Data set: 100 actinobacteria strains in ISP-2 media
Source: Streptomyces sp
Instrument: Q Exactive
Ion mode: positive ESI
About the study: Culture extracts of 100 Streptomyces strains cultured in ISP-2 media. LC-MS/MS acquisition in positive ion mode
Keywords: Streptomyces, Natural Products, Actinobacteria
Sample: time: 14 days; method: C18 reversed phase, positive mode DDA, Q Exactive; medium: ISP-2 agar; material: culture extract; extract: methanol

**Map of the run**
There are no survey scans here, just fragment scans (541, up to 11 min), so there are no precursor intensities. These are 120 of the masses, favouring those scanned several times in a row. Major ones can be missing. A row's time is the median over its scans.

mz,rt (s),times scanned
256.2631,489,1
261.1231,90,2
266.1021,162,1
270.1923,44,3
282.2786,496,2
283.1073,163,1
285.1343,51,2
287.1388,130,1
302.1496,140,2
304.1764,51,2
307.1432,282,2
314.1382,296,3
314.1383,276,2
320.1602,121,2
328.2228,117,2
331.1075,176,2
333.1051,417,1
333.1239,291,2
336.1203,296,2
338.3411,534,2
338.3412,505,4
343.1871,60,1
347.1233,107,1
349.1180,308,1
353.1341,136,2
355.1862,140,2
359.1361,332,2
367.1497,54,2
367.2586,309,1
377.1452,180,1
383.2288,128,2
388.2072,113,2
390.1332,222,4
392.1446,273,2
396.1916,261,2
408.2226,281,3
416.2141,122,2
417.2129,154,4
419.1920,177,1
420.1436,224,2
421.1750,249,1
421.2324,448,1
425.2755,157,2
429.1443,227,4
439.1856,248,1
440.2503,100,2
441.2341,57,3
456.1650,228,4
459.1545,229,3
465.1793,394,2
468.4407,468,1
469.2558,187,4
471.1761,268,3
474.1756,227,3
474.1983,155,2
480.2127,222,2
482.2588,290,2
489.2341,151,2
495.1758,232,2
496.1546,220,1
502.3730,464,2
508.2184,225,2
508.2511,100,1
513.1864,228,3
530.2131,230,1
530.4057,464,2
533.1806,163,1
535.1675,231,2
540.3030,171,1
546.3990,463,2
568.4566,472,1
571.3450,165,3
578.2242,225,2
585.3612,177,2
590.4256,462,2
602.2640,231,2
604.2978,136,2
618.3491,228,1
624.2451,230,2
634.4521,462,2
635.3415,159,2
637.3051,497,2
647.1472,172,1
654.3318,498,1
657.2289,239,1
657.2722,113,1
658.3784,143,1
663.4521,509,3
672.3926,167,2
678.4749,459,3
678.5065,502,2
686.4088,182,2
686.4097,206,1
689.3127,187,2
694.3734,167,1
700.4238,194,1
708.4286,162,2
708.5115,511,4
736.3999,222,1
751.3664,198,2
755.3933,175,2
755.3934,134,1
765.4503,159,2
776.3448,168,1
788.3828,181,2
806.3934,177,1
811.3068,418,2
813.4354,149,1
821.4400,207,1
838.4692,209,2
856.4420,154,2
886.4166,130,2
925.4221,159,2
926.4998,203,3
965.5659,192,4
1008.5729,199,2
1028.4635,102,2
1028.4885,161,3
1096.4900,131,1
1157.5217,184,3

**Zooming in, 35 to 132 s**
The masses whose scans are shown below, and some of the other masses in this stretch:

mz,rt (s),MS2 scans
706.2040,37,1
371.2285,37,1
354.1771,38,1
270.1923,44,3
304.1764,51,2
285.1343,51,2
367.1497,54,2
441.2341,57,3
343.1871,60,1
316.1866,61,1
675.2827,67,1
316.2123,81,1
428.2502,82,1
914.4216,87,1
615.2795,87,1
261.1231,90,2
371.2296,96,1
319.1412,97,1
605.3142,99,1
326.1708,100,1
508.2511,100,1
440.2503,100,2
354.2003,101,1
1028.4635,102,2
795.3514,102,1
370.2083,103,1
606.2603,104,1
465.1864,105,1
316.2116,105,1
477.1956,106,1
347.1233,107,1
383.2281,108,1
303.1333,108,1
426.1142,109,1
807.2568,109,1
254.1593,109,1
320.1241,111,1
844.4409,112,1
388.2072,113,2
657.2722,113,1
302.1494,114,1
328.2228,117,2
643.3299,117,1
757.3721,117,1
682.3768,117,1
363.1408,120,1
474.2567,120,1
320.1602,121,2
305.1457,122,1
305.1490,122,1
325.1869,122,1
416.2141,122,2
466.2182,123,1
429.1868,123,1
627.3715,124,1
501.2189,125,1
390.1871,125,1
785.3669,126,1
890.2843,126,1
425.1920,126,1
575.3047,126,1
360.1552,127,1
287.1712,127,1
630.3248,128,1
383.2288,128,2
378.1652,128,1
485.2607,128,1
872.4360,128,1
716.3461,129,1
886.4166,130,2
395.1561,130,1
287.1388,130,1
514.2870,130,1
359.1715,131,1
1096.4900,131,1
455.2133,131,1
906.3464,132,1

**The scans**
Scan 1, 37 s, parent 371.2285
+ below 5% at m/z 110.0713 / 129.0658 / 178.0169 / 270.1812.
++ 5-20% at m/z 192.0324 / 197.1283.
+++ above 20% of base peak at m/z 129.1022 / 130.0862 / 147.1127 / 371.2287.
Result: C17H31N4O5+; most likely C17H30N4O5 as [M+H]+. No structure assigned. Confidence 0.96.
Peak assignments: m/z 110.0713 C5H8N3+; m/z 129.0658 C5H9N2O2+; m/z 129.1022 C6H13N2O+; m/z 130.0862 C6H12NO2+; m/z 147.1127 C6H15N2O2+; m/z 197.1283 C10H17N2O2+; m/z 270.1812 C13H24N3O3+; m/z 371.2287 C17H31N4O5+ (precursor)
Chance of each structure for C17H30N4O5 [M+H]+: Pyroglutamylisoleucyllysine, CCC(C)C(NC(=O)C1CCC(=O)N1)C(=O)NC(CCCCN)C(=O)O, p=0.24; PyroGlu-Leu-Lys, CC(C)CC(NC(=O)C1CCC(=O)N1)C(=O)NC(CCCCN)C(=O)O, p=0.18; not listed, p=0.58

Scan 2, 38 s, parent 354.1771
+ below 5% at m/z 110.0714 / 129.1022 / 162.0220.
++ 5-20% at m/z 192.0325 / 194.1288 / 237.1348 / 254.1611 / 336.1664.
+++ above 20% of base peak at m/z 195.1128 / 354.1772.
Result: Losses from the precursor: H2O to 336.1664. Formula: undetermined. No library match.

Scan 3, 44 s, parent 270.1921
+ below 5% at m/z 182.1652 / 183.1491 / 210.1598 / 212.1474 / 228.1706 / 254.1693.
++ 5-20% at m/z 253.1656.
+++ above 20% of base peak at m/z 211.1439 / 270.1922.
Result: C12H24N5O2+; most likely C12H23N5O2 as [M+H]+. No structure assigned. Confidence 0.99. Likely class: Carboxylic acids and derivatives.
Peak assignments: m/z 183.1491 C10H19N2O+ loss of C2H5N3O; m/z 210.1598 C11H20N3O+ loss of CH4N2O; m/z 211.1439 C11H19N2O2+ loss of CH5N3; m/z 253.1656 C12H21N4O2+ loss of NH3; m/z 270.1922 C12H24N5O2+ (precursor)
Chance of each structure for C12H23N5O2 [M+H]+: cyclo(L-Leu-Arg), CC(C)CC1NC(=O)C(CCCNC(=N)N)NC1=O, p=0.42; CCC(C)C1NC(=O)C(CCCNC(=N)N)NC1=O (in silico), p=0.04; not listed, p=0.54

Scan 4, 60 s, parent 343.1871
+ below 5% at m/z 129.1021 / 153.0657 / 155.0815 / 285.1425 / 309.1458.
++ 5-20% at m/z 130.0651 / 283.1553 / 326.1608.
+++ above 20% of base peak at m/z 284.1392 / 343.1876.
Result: C17H23N6O2+; most likely C17H22N6O2 as [M+H]+. No structure assigned. Confidence 0.95.
Peak assignments: m/z 129.1021 C6H13N2O+; m/z 130.0651 C9H8N+; m/z 153.0657 C7H9N2O2+; m/z 155.0815 C7H11N2O2+; m/z 283.1553 C16H19N4O+ loss of CH4N2O; m/z 284.1392 C16H18N3O2+ loss of CH5N3; m/z 309.1458 C16H17N6O+; m/z 326.1608 C17H20N5O2+ loss of NH3; m/z 343.1876 C17H23N6O2+ (precursor)
Chance of each structure for C17H22N6O2 [M+H]+: NC(N)=NCCCC1NC(=O)C(Cc2c[nH]c3ccccc23)NC1=O, p=0.17; not listed, p=0.83

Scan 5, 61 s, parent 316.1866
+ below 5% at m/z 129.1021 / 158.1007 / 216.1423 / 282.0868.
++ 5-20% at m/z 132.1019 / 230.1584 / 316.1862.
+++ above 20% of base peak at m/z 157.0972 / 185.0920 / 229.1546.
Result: C14H26N3O5+; most likely C14H25N3O5 as [M+H]+. No structure assigned. Confidence 0.98.
Peak assignments: m/z 132.1019 C6H14NO2+; m/z 157.0972 C7H13N2O2+; m/z 185.0920 C8H13N2O3+; m/z 229.1546 C11H21N2O3+ loss of C3H5NO2; m/z 316.1862 C14H26N3O5+ (precursor)

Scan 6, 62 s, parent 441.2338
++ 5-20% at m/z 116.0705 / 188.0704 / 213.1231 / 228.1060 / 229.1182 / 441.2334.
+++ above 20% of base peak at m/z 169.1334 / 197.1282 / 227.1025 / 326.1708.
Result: C20H33N4O7+; most likely C20H32N4O7 as [M+H]+. No structure assigned. Confidence 0.98.
Peak assignments: m/z 116.0705 C5H10NO2+; m/z 169.1334 C9H17N2O+; m/z 188.0704 C11H10NO2+; m/z 197.1282 C10H17N2O2+; m/z 213.1231 C10H17N2O3+; m/z 227.1025 C10H15N2O4+; m/z 229.1182 C10H17N2O4+; m/z 326.1708 C15H24N3O5+; m/z 441.2334 C20H33N4O7+ (precursor)
Chance of each structure for C20H32N4O7 [M+H]+: CC(C)C(NC(=O)C1CCCN1)C(=O)NC(CCC(=O)O)C(=O)N1CCCC1C(=O)O (in silico), p=0.22; not listed, p=0.78

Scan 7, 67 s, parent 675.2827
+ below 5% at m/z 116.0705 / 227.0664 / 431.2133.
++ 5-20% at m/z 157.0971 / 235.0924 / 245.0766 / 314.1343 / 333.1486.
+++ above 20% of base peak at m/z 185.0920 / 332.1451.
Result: C27H43N6O14+; most likely C27H42N6O14 as [M+H]+. No structure assigned. Confidence 0.99. Likely class: Polypeptides.
Peak assignments: m/z 116.0705 C5H10NO2+; m/z 157.0971 C7H13N2O2+; m/z 185.0920 C8H13N2O3+; m/z 235.0924 C8H15N2O6+; m/z 245.0766 C9H13N2O6+; m/z 314.1343 C13H20N3O6+

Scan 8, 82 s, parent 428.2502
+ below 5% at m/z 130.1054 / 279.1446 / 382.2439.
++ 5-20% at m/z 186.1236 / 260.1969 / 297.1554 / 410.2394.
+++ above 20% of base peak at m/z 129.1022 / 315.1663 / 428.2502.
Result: C19H34N5O6+; most likely C19H33N5O6 as [M+H]+. No structure assigned. Confidence 0.86.
Peak assignments: m/z 129.1022 C6H13N2O+; m/z 186.1236 C8H16N3O2+; m/z 260.1969 C12H26N3O3+; m/z 279.1446 C13H19N4O3+; m/z 297.1554 C13H21N4O4+; m/z 315.1663 C13H23N4O5+; m/z 410.2394 C19H32N5O5+ loss of H2O; m/z 428.2502 C19H34N5O6+ (precursor)

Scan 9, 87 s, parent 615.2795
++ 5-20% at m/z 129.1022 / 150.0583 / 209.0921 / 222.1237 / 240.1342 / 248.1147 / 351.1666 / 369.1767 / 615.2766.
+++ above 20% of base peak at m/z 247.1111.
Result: C26H43N6O9S+; most likely C26H42N6O9S as [M+H]+. No structure assigned. Confidence 0.95.
Peak assignments: m/z 129.1022 C6H13N2O+; m/z 150.0583 C5H12NO2S+; m/z 209.0921 C10H13N2O3+; m/z 222.1237 C11H16N3O2+; m/z 240.1342 C11H18N3O3+; m/z 369.1767 C16H25N4O6+; m/z 615.2766 C26H43N6O9S+ (precursor)
Chance of each structure for C26H42N6O9S [M+H]+: CSCCC(NC(=O)C1CCCN1C(=O)C(CCC(=O)O)NC(=O)C(CCCCN)NC(=O)C1CCC(=O)N1)C(=O)O (in silico), p=0.23; not listed, p=0.77

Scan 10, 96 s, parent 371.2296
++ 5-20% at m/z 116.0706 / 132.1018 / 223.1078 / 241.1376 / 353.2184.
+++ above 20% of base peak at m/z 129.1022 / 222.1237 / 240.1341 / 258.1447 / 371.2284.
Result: Ion formula C17H31N4O5+; adduct and structure open. Confidence 1.00.
Peak assignments: m/z 116.0706 C5H10NO2+; m/z 129.1022 C6H13N2O+; m/z 132.1018 C6H14NO2+; m/z 222.1237 C11H16N3O2+; m/z 223.1078 C11H15N2O3+; m/z 240.1341 C11H18N3O3+; m/z 258.1447 C11H20N3O4+; m/z 353.2184 C17H29N4O4+ loss of H2O; m/z 371.2284 C17H31N4O5+ (precursor)

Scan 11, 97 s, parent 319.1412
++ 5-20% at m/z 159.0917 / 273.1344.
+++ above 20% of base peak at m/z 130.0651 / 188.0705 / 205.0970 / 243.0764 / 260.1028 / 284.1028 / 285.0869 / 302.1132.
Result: [M+H]+ of C15H18N4O4; a weak lead is Asn-Trp, NC(=O)CC(N)C(=O)NC(Cc1c[nH]c2ccccc12)C(=O)O or something close to it. Confidence 0.53. Likely class: Carboxylic acids and derivatives.
Peak assignments: m/z 130.0651 C9H8N+; m/z 159.0917 C10H11N2+; m/z 188.0705 C11H10NO2+; m/z 205.0970 C11H13N2O2+; m/z 243.0764 C13H11N2O3+ loss of C2H8N2O; m/z 260.1028 C13H14N3O3+ loss of C2H5NO; m/z 273.1344 C14H17N4O2+ loss of CH2O2; m/z 284.1028 C15H14N3O3+ loss of H2O + NH3; m/z 302.1132 C15H16N3O4+ loss of NH3

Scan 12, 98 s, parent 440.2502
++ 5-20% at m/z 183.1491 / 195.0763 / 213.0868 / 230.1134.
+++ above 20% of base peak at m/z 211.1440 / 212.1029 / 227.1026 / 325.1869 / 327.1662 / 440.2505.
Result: C20H34N5O6+; most likely C20H33N5O6 as [M+H]+. No structure assigned. Confidence 0.93.
Peak assignments: m/z 183.1491 C10H19N2O+; m/z 195.0763 C9H11N2O3+; m/z 211.1440 C11H19N2O2+; m/z 212.1029 C9H14N3O3+; m/z 213.0868 C9H13N2O4+; m/z 227.1026 C10H15N2O4+; m/z 230.1134 C9H16N3O4+; m/z 325.1869 C15H25N4O4+; m/z 327.1662 C14H23N4O5+; m/z 440.2505 C20H34N5O6+ (precursor)
Chance of each structure for C20H33N5O6 [M+H]+: CCC(C)C(N)C(=O)N1CCCC1C(=O)NC(CC(N)=O)C(=O)N1CCCC1C(=O)O (in silico), p=0.07; CC(C)CC(N)C(=O)N1CCCC1C(=O)NC(CC(N)=O)C(=O)N1CCCC1C(=O)O (in silico), p=0.05; not listed, p=0.88

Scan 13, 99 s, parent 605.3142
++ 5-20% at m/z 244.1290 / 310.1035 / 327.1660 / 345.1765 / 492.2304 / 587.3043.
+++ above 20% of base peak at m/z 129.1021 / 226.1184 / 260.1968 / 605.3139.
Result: C25H45N6O11+; most likely C25H44N6O11 as [M+H]+. No structure assigned. Confidence 0.93.
Peak assignments: m/z 129.1021 C6H13N2O+; m/z 226.1184 C10H16N3O3+; m/z 244.1290 C10H18N3O4+; m/z 260.1968 C12H26N3O3+; m/z 310.1035 C13H16N3O6+; m/z 492.2304 C19H34N5O10+; m/z 587.3043 C25H43N6O10+ loss of H2O; m/z 605.3139 C25H45N6O11+ (precursor)

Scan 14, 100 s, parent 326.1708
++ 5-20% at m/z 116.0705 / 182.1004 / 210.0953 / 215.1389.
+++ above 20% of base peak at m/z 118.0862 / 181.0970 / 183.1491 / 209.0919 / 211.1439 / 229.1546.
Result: C15H24N3O5+; most likely C15H23N3O5 as [M+H]+. No structure assigned. Confidence 0.87.
Peak assignments: m/z 116.0705 C5H10NO2+; m/z 118.0862 C5H12NO2+; m/z 181.0970 C9H13N2O2+; m/z 183.1491 C10H19N2O+; m/z 209.0919 C10H13N2O3+; m/z 211.1439 C11H19N2O2+; m/z 215.1389 C10H19N2O3+; m/z 229.1546 C11H21N2O3+ loss of C4H3NO2
Chance of each structure: CC(C)C(NC(=O)C1CCCN1C(=O)C1CCC(=O)N1)C(=O)O as [M+H]+ (in silico), p=0.16; Glu-Pro-Val, CC(C)C(NC(=O)C1CCCN1C(=O)C(N)CCC(=O)O)C(=O)O as [M+H-H2O]+, p=0.08; not listed, p=0.76

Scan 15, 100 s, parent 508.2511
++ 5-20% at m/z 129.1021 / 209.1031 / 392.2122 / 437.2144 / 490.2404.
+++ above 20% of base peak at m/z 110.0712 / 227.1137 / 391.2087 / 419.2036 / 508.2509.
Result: C22H34N7O7+; most likely C22H33N7O7 as [M+H]+. No structure assigned. Confidence 0.94.
Peak assignments: m/z 110.0712 C5H8N3+; m/z 129.1021 C6H13N2O+; m/z 391.2087 C18H27N6O4+; m/z 419.2036 C19H27N6O5+ loss of C3H7NO2; m/z 437.2144 C19H29N6O6+ loss of C3H5NO; m/z 490.2404 C22H32N7O6+ loss of H2O; m/z 508.2509 C22H34N7O7+ (precursor)

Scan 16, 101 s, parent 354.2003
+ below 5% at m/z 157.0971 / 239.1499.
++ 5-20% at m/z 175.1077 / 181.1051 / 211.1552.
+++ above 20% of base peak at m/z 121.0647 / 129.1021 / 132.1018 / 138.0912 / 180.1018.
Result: Tentative composition C15H29N3NaO5+. The call may need more than this one scan. Confidence 0.57.
Peak assignments: m/z 121.0647 C8H9O+; m/z 129.1021 C6H13N2O+; m/z 132.1018 C6H14NO2+; m/z 138.0912 C8H12NO+; m/z 157.0971 C7H13N2O2+; m/z 175.1077 C7H15N2O3+; m/z 180.1018 C10H14NO2+

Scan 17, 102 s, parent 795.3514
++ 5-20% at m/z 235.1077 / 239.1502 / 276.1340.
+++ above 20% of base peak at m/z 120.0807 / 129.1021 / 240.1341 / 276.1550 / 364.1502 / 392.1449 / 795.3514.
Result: C34H51N8O14+; most likely C34H50N8O14 as [M+H]+. No structure assigned. Confidence 0.99.
Peak assignments: m/z 120.0807 C8H10N+; m/z 129.1021 C6H13N2O+; m/z 235.1077 C12H15N2O3+; m/z 240.1341 C11H18N3O3+; m/z 276.1340 C14H18N3O3+; m/z 276.1550 C11H22N3O5+; m/z 795.3514 C34H51N8O14+ (precursor)

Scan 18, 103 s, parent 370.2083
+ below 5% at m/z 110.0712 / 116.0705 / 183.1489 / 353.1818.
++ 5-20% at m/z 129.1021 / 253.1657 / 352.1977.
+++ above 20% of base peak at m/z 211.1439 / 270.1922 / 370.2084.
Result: C16H28N5O5+; most likely C16H27N5O5 as [M+H]+. No structure assigned. Confidence 0.74.
Peak assignments: m/z 110.0712 C5H8N3+; m/z 116.0705 C5H10NO2+; m/z 129.1021 C6H13N2O+; m/z 183.1489 C10H19N2O+; m/z 211.1439 C11H19N2O2+; m/z 253.1657 C12H21N4O2+; m/z 270.1922 C12H24N5O2+; m/z 352.1977 C16H26N5O4+ loss of H2O; m/z 353.1818 C16H25N4O5+ loss of NH3; m/z 370.2084 C16H28N5O5+ (precursor)

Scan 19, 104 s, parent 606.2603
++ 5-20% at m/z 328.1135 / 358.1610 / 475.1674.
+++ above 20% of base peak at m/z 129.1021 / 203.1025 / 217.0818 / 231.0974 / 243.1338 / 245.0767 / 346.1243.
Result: C24H40N5O13+; most likely C24H39N5O13 as [M+H]+. No structure assigned. Confidence 0.93.
Peak assignments: m/z 129.1021 C6H13N2O+; m/z 203.1025 C8H15N2O4+; m/z 217.0818 C8H13N2O5+; m/z 231.0974 C9H15N2O5+; m/z 243.1338 C11H19N2O4+; m/z 245.0767 C9H13N2O6+; m/z 328.1135 C13H18N3O7+; m/z 346.1243 C13H20N3O8+; m/z 358.1610 C15H24N3O7+; m/z 475.1674 C18H27N4O11+

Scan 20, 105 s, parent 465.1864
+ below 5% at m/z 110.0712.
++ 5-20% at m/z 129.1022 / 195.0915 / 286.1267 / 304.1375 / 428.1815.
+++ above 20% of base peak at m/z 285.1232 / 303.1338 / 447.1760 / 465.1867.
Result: C22H29N2O9+; most likely C22H28N2O9 as [M+H]+. No structure assigned. Confidence 0.98. Likely class: Harmala alkaloids.
Peak assignments: m/z 129.1022 C6H13N2O+; m/z 195.0915 C13H11N2+; m/z 285.1232 C16H17N2O3+; m/z 303.1338 C16H19N2O4+; m/z 447.1760 C22H27N2O8+ loss of H2O; m/z 465.1867 C22H29N2O9+ (precursor)

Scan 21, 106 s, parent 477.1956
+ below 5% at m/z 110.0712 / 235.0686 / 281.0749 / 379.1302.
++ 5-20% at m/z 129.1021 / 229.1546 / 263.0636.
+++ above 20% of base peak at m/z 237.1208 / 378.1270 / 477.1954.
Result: C20H30N4NaO8+; most likely C20H30N4O8 as [M+Na]+. No structure assigned. Confidence 0.98.
Peak assignments: m/z 110.0712 C5H8N3+; m/z 129.1021 C6H13N2O+; m/z 229.1546 C11H21N2O3+; m/z 237.1208 C10H18N2NaO3+; m/z 281.0749 C10H14N2NaO6+; m/z 378.1270 C15H21N3NaO7+ loss of C5H9NO; m/z 477.1954 C20H30N4NaO8+ (precursor)
Chance of each structure for C20H30N4O8 [M+Na]+: CC(C)C(NC(=O)C1CCCN1C(=O)C(CCC(=O)O)NC(=O)C1CCC(=O)N1)C(=O)O (in silico), p=0.17; not listed, p=0.83

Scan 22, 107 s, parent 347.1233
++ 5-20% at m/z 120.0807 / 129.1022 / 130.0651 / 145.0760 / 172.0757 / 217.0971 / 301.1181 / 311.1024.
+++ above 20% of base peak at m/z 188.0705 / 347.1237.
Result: C17H19N2O6+; most likely C17H18N2O6 as [M+H]+. No structure assigned. Confidence 0.89.
Peak assignments: m/z 120.0807 C8H10N+; m/z 129.1022 C6H13N2O+; m/z 130.0651 C9H8N+; m/z 145.0760 C9H9N2+; m/z 172.0757 C11H10NO+; m/z 188.0705 C11H10NO2+; m/z 217.0971 C12H13N2O2+; m/z 301.1181 C16H17N2O4+ loss of CH2O2; m/z 311.1024 C17H15N2O4+ loss of 2 H2O; m/z 347.1237 C17H19N2O6+ (precursor)

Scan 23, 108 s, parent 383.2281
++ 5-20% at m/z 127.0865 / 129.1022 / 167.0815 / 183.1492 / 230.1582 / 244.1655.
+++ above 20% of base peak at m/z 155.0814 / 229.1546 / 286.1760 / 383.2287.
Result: C18H31N4O5+; most likely C18H30N4O5 as [M+H]+. No structure assigned. Confidence 0.95.
Peak assignments: m/z 127.0865 C6H11N2O+; m/z 129.1022 C6H13N2O+; m/z 155.0814 C7H11N2O2+; m/z 167.0815 C8H11N2O2+; m/z 183.1492 C10H19N2O+; m/z 229.1546 C11H21N2O3+; m/z 244.1655 C11H22N3O3+; m/z 286.1760 C13H24N3O4+ loss of C5H7NO; m/z 383.2287 C18H31N4O5+ (precursor)
Chance of each structure for C18H30N4O5 [M+H]+: CCC(C)C(NC(=O)C1CCCN1C(=O)CNC(=O)C1CCCN1)C(=O)O (in silico), p=0.09; CC(C)CC(NC(=O)C1CCCN1C(=O)CNC(=O)C1CCCN1)C(=O)O (in silico), p=0.05; not listed, p=0.86

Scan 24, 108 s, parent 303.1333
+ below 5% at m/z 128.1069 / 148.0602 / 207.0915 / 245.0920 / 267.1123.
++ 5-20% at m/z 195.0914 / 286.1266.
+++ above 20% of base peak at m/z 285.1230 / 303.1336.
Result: Ion formula C16H19N2O4+; adduct and structure open. Confidence 0.99.
Peak assignments: m/z 128.1069 C7H14NO+; m/z 148.0602 C5H10NO4+; m/z 195.0914 C13H11N2+; m/z 285.1230 C16H17N2O3+ loss of H2O; m/z 303.1336 C16H19N2O4+ (precursor)

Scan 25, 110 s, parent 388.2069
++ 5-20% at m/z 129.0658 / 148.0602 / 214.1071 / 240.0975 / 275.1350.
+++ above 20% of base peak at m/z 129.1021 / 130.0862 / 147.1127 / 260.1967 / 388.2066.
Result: C17H30N3O7+; most likely C17H29N3O7 as [M+H]+. No structure assigned. Confidence 0.92.
Peak assignments: m/z 129.0658 C5H9N2O2+; m/z 129.1021 C6H13N2O+; m/z 130.0862 C6H12NO2+; m/z 147.1127 C6H15N2O2+; m/z 148.0602 C5H10NO4+; m/z 214.1071 C10H16NO4+; m/z 240.0975 C10H14N3O4+; m/z 260.1967 C12H26N3O3+; m/z 388.2066 C17H30N3O7+ (precursor)

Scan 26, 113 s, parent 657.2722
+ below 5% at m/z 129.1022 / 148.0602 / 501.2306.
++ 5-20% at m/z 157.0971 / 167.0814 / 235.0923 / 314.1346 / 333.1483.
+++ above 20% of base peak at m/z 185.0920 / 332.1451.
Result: Ion formula C27H41N6O13+; adduct and structure open. Confidence 0.96.
Peak assignments: m/z 157.0971 C7H13N2O2+; m/z 167.0814 C8H11N2O2+; m/z 185.0920 C8H13N2O3+; m/z 235.0923 C8H15N2O6+; m/z 314.1346 C13H20N3O6+

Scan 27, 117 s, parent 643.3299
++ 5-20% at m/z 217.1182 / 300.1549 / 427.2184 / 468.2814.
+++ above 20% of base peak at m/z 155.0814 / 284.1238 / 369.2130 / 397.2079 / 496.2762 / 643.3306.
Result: Formula: undetermined. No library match.

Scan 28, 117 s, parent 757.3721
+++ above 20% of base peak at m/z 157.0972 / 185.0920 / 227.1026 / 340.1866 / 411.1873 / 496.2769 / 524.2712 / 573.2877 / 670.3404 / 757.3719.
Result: C32H53N8O13+; most likely C32H52N8O13 as [M+H]+. No structure assigned. Confidence 0.97. Likely class: Polypeptides.
Peak assignments: m/z 157.0972 C7H13N2O2+; m/z 185.0920 C8H13N2O3+; m/z 227.1026 C10H15N2O4+; m/z 670.3404 C29H48N7O11+ loss of C3H5NO2; m/z 757.3719 C32H53N8O13+ (precursor)

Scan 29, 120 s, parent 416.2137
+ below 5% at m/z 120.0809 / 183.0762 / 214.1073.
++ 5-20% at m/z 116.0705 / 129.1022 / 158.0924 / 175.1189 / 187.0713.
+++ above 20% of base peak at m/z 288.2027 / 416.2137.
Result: C17H30N5O7+; most likely C17H29N5O7 as [M+H]+. No structure assigned. Confidence 0.92.
Peak assignments: m/z 116.0705 C5H10NO2+; m/z 120.0809 C8H10N+; m/z 129.1022 C6H13N2O+; m/z 158.0924 C6H12N3O2+; m/z 175.1189 C6H15N4O2+; m/z 183.0762 C8H11N2O3+; m/z 187.0713 C7H11N2O4+; m/z 214.1073 C10H16NO4+; m/z 288.2027 C12H26N5O3+; m/z 416.2137 C17H30N5O7+ (precursor)

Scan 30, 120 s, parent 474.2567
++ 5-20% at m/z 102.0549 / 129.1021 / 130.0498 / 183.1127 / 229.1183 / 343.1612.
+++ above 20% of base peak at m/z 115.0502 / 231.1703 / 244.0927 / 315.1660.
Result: Tentative composition C20H36N5O8+. Confidence 0.59.
Peak assignments: m/z 102.0549 C4H8NO2+; m/z 115.0502 C4H7N2O2+; m/z 129.1021 C6H13N2O+; m/z 130.0498 C5H8NO3+; m/z 183.1127 C9H15N2O2+; m/z 229.1183 C10H17N2O4+; m/z 231.1703 C11H23N2O3+; m/z 244.0927 C9H14N3O5+; m/z 315.1660 C13H23N4O5+; m/z 343.1612 C14H23N4O6+
Chance of each structure for C20H35N5O8 [M+H]+: Gln-Asp-Val-Leu, CC(C)CC(NC(=O)C(NC(=O)C(CC(=O)O)NC(=O)C(N)CCC(N)=O)C(C)C)C(=O)O, p=0.29; not listed, p=0.71

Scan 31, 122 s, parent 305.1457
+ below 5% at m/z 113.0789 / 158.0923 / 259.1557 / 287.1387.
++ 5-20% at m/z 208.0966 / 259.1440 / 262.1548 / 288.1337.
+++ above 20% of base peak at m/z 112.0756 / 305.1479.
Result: Candidate ion formulas, none certain: C11H21N4O6+ 0.45. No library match.

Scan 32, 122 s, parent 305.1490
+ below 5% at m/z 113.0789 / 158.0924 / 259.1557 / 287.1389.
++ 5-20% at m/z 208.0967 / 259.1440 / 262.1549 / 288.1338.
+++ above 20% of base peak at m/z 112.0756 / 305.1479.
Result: C16H21N2O4+; most likely C16H20N2O4 as [M+H]+. No structure assigned. Confidence 0.95. Likely class: Carboxylic acids and derivatives.
Peak assignments: m/z 112.0756 C6H10NO+; m/z 208.0967 C11H14NO3+ loss of C5H7NO; m/z 259.1440 C15H19N2O2+ loss of CH2O2; m/z 287.1389 C16H19N2O3+ loss of H2O; m/z 305.1479 C16H21N2O4+ (precursor)
Chance of each structure for C16H20N2O4 [M+H]+: CC(=O)N1CCCC1C(=O)NC(Cc1ccccc1)C(=O)O, p=0.23; CC(=O)NC(Cc1ccccc1)C(=O)N1CCCC1C(=O)O, p=0.04; not listed, p=0.73

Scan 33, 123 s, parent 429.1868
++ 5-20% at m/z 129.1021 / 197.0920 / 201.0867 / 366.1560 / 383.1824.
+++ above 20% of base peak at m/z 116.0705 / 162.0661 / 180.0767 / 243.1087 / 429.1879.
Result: Losses from the precursor: CH2O2 to 383.1824. By mass alone: 116.0705 C5H10NO2+. Formula: undetermined. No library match.

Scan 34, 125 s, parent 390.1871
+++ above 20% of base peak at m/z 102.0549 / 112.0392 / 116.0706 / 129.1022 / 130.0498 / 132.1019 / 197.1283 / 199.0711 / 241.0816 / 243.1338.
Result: C16H28N3O8+; most likely C16H27N3O8 as [M+H]+. No structure assigned. Confidence 0.97.
Peak assignments: m/z 102.0549 C4H8NO2+; m/z 112.0392 C5H6NO2+; m/z 116.0706 C5H10NO2+; m/z 129.1022 C6H13N2O+; m/z 130.0498 C5H8NO3+; m/z 132.1019 C6H14NO2+; m/z 197.1283 C10H17N2O2+; m/z 199.0711 C8H11N2O4+; m/z 241.0816 C10H13N2O5+; m/z 243.1338 C11H19N2O4+

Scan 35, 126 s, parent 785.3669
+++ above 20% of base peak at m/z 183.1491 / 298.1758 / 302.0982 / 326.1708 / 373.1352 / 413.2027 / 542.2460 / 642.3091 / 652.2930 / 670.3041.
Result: Formula: undetermined. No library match.

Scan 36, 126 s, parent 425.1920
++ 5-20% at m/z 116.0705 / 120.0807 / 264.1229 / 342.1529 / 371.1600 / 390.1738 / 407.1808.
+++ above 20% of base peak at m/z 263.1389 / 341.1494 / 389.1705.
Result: C20H29N2O8+; most likely C20H28N2O8 as [M+H]+. No structure assigned. Confidence 0.98.
Peak assignments: m/z 116.0705 C5H10NO2+; m/z 120.0807 C8H10N+; m/z 263.1389 C14H19N2O3+; m/z 264.1229 C14H18NO4+; m/z 341.1494 C19H21N2O4+; m/z 371.1600 C20H23N2O5+ loss of 3 H2O; m/z 389.1705 C20H25N2O6+ loss of 2 H2O; m/z 407.1808 C20H27N2O7+ loss of H2O
Chance of each structure for C20H28N2O8 [M+H]+: O=C(CNC(Cc1ccccc1)C(=O)N1CCCC1C(=O)O)C(O)C(O)C(O)CO (in silico), p=0.16; O=C(O)C1CCCN1C(=O)C(Cc1ccccc1)NCC1(O)OC(CO)C(O)C1O (in silico), p=0.03; not listed, p=0.81

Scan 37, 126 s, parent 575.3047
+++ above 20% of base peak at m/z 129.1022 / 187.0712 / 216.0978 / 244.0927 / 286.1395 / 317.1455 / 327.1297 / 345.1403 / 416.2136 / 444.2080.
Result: Formula: undetermined. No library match.

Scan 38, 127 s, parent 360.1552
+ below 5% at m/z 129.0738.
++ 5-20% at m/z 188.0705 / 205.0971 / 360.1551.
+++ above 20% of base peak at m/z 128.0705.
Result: Tentative composition C18H22N3O5+. Confidence 0.70.
Peak assignments: m/z 128.0705 C6H10NO2+; m/z 188.0705 C11H10NO2+; m/z 205.0971 C11H13N2O2+; m/z 360.1551 C18H22N3O5+ (precursor)

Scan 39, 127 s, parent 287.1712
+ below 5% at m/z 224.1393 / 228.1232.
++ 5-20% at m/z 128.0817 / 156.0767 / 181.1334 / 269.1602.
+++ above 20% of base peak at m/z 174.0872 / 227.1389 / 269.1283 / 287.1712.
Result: C12H23N4O4+; most likely C12H22N4O4 as [M+H]+. No structure assigned. Confidence 0.94.
Peak assignments: m/z 128.0817 C5H10N3O+; m/z 156.0767 C6H10N3O2+; m/z 174.0872 C6H12N3O3+; m/z 181.1334 C10H17N2O+; m/z 224.1393 C11H18N3O2+ loss of CH5NO2; m/z 227.1389 C11H19N2O3+ loss of CH4N2O; m/z 228.1232 C11H18NO4+ loss of CH5N3; m/z 269.1602 C12H21N4O3+ loss of H2O; m/z 287.1712 C12H23N4O4+ (precursor)

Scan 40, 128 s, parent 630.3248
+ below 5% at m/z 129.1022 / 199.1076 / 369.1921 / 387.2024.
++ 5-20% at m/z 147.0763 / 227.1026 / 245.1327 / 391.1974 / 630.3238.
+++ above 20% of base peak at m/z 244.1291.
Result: C30H44N7O8+; most likely C30H43N7O8 as [M+H]+. No structure assigned. Confidence 0.92.
Peak assignments: m/z 129.1022 C6H13N2O+; m/z 147.0763 C5H11N2O3+; m/z 199.1076 C9H15N2O3+; m/z 227.1026 C10H15N2O4+; m/z 244.1291 C10H18N3O4+; m/z 391.1974 C19H27N4O5+; m/z 630.3238 C30H44N7O8+ (precursor)
Chance of each structure for C30H43N7O8 [M+H]+: NCCCCC(NC(=O)C1CCC(=O)N1)C(=O)NC(Cc1ccccc1)C(=O)N1CCCC1C(=O)NC(CCC(N)=O)C(=O)O (in silico), p=0.23; not listed, p=0.77

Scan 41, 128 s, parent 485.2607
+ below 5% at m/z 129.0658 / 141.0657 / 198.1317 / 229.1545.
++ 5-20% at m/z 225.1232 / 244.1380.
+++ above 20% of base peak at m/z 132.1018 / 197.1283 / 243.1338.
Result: Ion formula C22H37N4O8+; adduct and structure open. Confidence 0.98.
Peak assignments: m/z 132.1018 C6H14NO2+; m/z 197.1283 C10H17N2O2+; m/z 225.1232 C11H17N2O3+; m/z 229.1545 C11H21N2O3+; m/z 243.1338 C11H19N2O4+

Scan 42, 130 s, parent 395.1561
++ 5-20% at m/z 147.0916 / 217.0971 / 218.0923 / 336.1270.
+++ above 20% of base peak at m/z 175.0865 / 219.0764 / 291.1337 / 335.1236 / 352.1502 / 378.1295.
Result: Ion formula C17H23N4O7+; adduct and structure open. Confidence 0.93.
Peak assignments: m/z 147.0916 C9H11N2+; m/z 175.0865 C10H11N2O+; m/z 217.0971 C12H13N2O2+; m/z 218.0923 C11H12N3O2+; m/z 219.0764 C11H11N2O3+; m/z 291.1337 C15H19N2O4+; m/z 335.1236 C16H19N2O6+ loss of CH4N2O; m/z 352.1502 C16H22N3O6+ loss of HNCO; m/z 378.1295 C17H20N3O7+ loss of NH3

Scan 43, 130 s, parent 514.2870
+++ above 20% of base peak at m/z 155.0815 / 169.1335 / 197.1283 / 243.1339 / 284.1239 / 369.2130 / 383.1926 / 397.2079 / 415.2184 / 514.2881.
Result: C23H40N5O8+; most likely C23H39N5O8 as [M+H]+. No structure assigned. Confidence 0.94.
Peak assignments: m/z 155.0815 C7H11N2O2+; m/z 169.1335 C9H17N2O+; m/z 197.1283 C10H17N2O2+; m/z 243.1339 C11H19N2O4+; m/z 284.1239 C12H18N3O5+; m/z 369.2130 C17H29N4O5+; m/z 383.1926 C17H27N4O6+; m/z 397.2079 C18H29N4O6+; m/z 415.2184 C18H31N4O7+ loss of C5H9NO; m/z 514.2881 C23H40N5O8+ (precursor)

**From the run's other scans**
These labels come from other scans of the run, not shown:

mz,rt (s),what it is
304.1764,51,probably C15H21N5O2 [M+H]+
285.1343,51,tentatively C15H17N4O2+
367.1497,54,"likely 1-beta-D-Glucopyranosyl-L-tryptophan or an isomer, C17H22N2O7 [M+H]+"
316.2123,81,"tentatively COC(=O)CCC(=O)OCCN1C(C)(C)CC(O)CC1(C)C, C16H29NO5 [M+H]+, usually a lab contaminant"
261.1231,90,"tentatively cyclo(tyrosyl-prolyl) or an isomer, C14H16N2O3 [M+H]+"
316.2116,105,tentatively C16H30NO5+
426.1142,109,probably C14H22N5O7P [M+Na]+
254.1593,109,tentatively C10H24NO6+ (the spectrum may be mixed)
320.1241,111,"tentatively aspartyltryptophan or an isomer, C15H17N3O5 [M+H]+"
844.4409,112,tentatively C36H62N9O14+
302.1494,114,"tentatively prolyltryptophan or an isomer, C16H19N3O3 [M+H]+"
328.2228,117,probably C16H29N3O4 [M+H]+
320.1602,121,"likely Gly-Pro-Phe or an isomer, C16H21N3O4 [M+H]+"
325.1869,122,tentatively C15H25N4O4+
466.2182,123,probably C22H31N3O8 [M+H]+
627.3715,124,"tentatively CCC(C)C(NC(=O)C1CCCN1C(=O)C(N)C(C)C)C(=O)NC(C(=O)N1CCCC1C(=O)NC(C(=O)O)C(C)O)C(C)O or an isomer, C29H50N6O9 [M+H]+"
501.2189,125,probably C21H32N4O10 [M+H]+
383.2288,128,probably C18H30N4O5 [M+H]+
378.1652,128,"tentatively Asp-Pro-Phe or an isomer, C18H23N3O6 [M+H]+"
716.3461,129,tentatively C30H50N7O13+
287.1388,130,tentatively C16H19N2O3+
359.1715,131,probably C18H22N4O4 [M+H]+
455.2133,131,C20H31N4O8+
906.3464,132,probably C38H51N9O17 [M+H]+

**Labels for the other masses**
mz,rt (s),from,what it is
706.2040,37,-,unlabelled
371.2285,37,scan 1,probably C17H30N4O5 [M+H]+
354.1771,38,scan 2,unlabelled
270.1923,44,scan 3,probably C12H23N5O2 [M+H]+
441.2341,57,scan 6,probably C20H32N4O7 [M+H]+
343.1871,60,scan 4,probably C17H22N6O2 [M+H]+
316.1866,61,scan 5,probably C14H25N3O5 [M+H]+
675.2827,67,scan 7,probably C27H42N6O14 [M+H]+
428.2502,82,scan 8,probably C19H33N5O6 [M+H]+
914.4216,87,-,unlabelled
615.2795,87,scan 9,probably C26H42N6O9S [M+H]+
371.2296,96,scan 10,C17H31N4O5+
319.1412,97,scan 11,"tentatively Asn-Trp or an isomer, C15H18N4O4 [M+H]+"
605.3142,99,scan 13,probably C25H44N6O11 [M+H]+
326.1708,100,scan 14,probably C15H23N3O5 [M+H]+
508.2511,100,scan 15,probably C22H33N7O7 [M+H]+
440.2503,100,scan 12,probably C20H33N5O6 [M+H]+
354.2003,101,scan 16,tentatively C15H29N3NaO5+
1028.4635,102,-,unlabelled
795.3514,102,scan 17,probably C34H50N8O14 [M+H]+
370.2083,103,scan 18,probably C16H27N5O5 [M+H]+
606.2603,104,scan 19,probably C24H39N5O13 [M+H]+
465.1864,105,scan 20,probably C22H28N2O9 [M+H]+
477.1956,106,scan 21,probably C20H30N4O8 [M+Na]+
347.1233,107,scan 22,probably C17H18N2O6 [M+H]+
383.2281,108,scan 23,probably C18H30N4O5 [M+H]+
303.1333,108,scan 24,C16H19N2O4+
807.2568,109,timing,probably [2M+H]+ of the molecule that gives 426.1142 (C14H22N5O7P)
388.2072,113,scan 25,probably C17H29N3O7 [M+H]+
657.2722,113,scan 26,C27H41N6O13+
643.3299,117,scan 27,unlabelled
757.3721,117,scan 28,probably C32H52N8O13 [M+H]+
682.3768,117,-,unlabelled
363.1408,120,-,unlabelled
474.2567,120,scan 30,tentatively C20H36N5O8+
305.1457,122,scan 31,unlabelled
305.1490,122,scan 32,probably C16H20N2O4 [M+H]+
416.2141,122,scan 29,probably C17H29N5O7 [M+H]+
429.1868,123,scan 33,unlabelled
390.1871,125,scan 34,probably C16H27N3O8 [M+H]+
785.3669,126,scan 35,unlabelled
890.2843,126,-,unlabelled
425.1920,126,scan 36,probably C20H28N2O8 [M+H]+
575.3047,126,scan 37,unlabelled
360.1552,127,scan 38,tentatively C18H22N3O5+
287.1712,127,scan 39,probably C12H22N4O4 [M+H]+
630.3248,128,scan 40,probably C30H43N7O8 [M+H]+
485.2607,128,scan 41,C22H37N4O8+
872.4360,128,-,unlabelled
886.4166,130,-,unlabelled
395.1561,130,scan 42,C17H23N4O7+
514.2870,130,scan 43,probably C23H39N5O8 [M+H]+
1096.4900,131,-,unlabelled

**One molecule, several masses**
- At 109 s, 2 masses probably come from one molecule, C14H22N5O7P: 426.1142 [M+Na]+ and 807.2568 [2M+H]+.